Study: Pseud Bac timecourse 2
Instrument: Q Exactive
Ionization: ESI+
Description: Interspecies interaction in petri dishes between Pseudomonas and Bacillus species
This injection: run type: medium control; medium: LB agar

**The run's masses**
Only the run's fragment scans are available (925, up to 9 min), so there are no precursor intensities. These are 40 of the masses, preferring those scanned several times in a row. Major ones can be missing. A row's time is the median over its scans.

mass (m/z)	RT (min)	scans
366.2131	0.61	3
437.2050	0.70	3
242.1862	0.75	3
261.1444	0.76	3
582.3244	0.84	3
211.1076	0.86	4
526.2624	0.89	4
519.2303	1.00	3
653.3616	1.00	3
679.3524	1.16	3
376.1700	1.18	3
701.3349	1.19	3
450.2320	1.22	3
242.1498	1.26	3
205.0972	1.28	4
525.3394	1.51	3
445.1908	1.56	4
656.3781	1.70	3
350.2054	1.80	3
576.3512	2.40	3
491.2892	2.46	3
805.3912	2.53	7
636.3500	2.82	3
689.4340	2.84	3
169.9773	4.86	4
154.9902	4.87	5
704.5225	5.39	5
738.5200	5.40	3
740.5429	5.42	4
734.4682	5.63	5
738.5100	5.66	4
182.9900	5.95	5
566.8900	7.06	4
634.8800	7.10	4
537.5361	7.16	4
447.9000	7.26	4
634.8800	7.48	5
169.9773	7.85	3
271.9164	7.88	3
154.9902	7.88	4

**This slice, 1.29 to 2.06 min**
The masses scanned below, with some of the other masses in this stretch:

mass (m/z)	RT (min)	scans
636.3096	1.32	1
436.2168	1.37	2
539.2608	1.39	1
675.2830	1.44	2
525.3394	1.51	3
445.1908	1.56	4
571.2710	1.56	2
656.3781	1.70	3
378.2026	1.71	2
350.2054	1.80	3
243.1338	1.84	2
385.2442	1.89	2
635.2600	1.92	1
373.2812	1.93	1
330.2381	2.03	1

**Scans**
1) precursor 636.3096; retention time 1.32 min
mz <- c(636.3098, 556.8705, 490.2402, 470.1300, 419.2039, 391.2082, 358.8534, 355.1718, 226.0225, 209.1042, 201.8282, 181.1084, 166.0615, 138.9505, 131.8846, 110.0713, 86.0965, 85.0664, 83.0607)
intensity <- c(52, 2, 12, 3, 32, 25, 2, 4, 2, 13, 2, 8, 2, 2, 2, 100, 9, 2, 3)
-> Ion C27H42N9O9+, likely [M+H]+ of C27H41N9O9; structure open.
Peak assignments:
636.3098 C27H42N9O9+ (precursor)
490.2402 C22H32N7O6+ loss of C5H10N2O3
209.1042 C9H13N4O2+
181.1084 C8H13N4O+
110.0713 C5H8N3+
86.0965 C5H12N+

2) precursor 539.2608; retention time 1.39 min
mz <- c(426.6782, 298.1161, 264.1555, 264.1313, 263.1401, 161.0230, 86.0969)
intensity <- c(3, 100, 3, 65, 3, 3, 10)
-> Fragments with one fitting formula: 86.0969 C5H12N+. Candidate ion formulas, none certain: C26H39N2O10+, score 0.11.

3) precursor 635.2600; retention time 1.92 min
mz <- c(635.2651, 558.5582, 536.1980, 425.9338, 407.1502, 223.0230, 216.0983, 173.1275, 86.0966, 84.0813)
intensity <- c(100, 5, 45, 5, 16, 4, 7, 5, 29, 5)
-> Fragments with one fitting formula: 86.0966 C5H12N+, 84.0813 C5H10N+. Possible markers: 86.0966 (leucine or isoleucine immonium).

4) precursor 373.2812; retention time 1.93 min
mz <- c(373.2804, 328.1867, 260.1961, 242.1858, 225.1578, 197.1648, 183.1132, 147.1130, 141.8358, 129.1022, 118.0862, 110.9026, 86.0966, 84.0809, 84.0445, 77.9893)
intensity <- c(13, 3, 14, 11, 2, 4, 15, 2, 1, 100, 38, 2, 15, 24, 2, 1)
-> [M+H]+ of C18H36N4O4; a weak lead is Lys-Ile-Leu, CCC(C)C(NC(=O)C(N)CCCCN)C(=O)NC(CC(C)C)C(=O)O or something close to it.
Peak assignments:
373.2804 C18H37N4O4+ (precursor)
260.1961 C12H26N3O3+ loss of C6H11NO
242.1858 C12H24N3O2+ loss of C6H13NO2
183.1132 C9H15N2O2+ loss of C9H22N2O2
129.1022 C6H13N2O+
118.0862 C5H12NO2+
86.0966 C5H12N+
84.0809 C5H10N+

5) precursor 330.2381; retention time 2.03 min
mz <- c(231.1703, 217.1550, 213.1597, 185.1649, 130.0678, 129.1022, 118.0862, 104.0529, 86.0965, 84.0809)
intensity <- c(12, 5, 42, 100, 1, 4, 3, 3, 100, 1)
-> [M+H]+ of C16H31N3O4; a weak lead is Ile-Val-Val, CCC(C)C(N)C(=O)NC(C(=O)NC(C(=O)O)C(C)C)C(C)C or something close to it.
Structure candidates for C16H31N3O4 [M+H]+, most likely first:
0.22 Ile-Val-Val, CCC(C)C(N)C(=O)NC(C(=O)NC(C(=O)O)C(C)C)C(C)C
0.19 Leu-Val-Val, CC(C)CC(N)C(=O)NC(C(=O)NC(C(=O)O)C(C)C)C(C)C
0.03 Val-Leu-Val, CC(C)CC(NC(=O)C(N)C(C)C)C(=O)NC(C(=O)O)C(C)C
0.56 something else
Peak assignments:
231.1703 C11H23N2O3+ loss of C5H9NO
217.1550 C10H21N2O3+ loss of C6H11NO
213.1597 C11H21N2O2+ loss of C5H11NO2
185.1649 C10H21N2O+ loss of C6H11NO3
129.1022 C6H13N2O+
86.0965 C5H12N+

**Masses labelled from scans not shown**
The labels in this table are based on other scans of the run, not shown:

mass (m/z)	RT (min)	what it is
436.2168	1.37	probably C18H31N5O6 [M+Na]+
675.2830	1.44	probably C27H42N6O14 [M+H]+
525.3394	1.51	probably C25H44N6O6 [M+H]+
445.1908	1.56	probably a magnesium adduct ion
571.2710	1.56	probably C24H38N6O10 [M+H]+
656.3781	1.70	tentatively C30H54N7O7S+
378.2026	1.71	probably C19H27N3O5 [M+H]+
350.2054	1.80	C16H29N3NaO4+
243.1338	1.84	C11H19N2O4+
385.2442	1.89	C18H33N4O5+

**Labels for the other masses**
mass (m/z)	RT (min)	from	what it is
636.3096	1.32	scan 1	probably C27H41N9O9 [M+H]+
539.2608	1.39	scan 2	not assigned
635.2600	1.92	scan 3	not assigned
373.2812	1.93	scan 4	tentatively Lys-Ile-Leu or an isomer, C18H36N4O4 [M+H]+
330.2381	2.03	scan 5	tentatively Ile-Val-Val or an isomer, C16H31N3O4 [M+H]+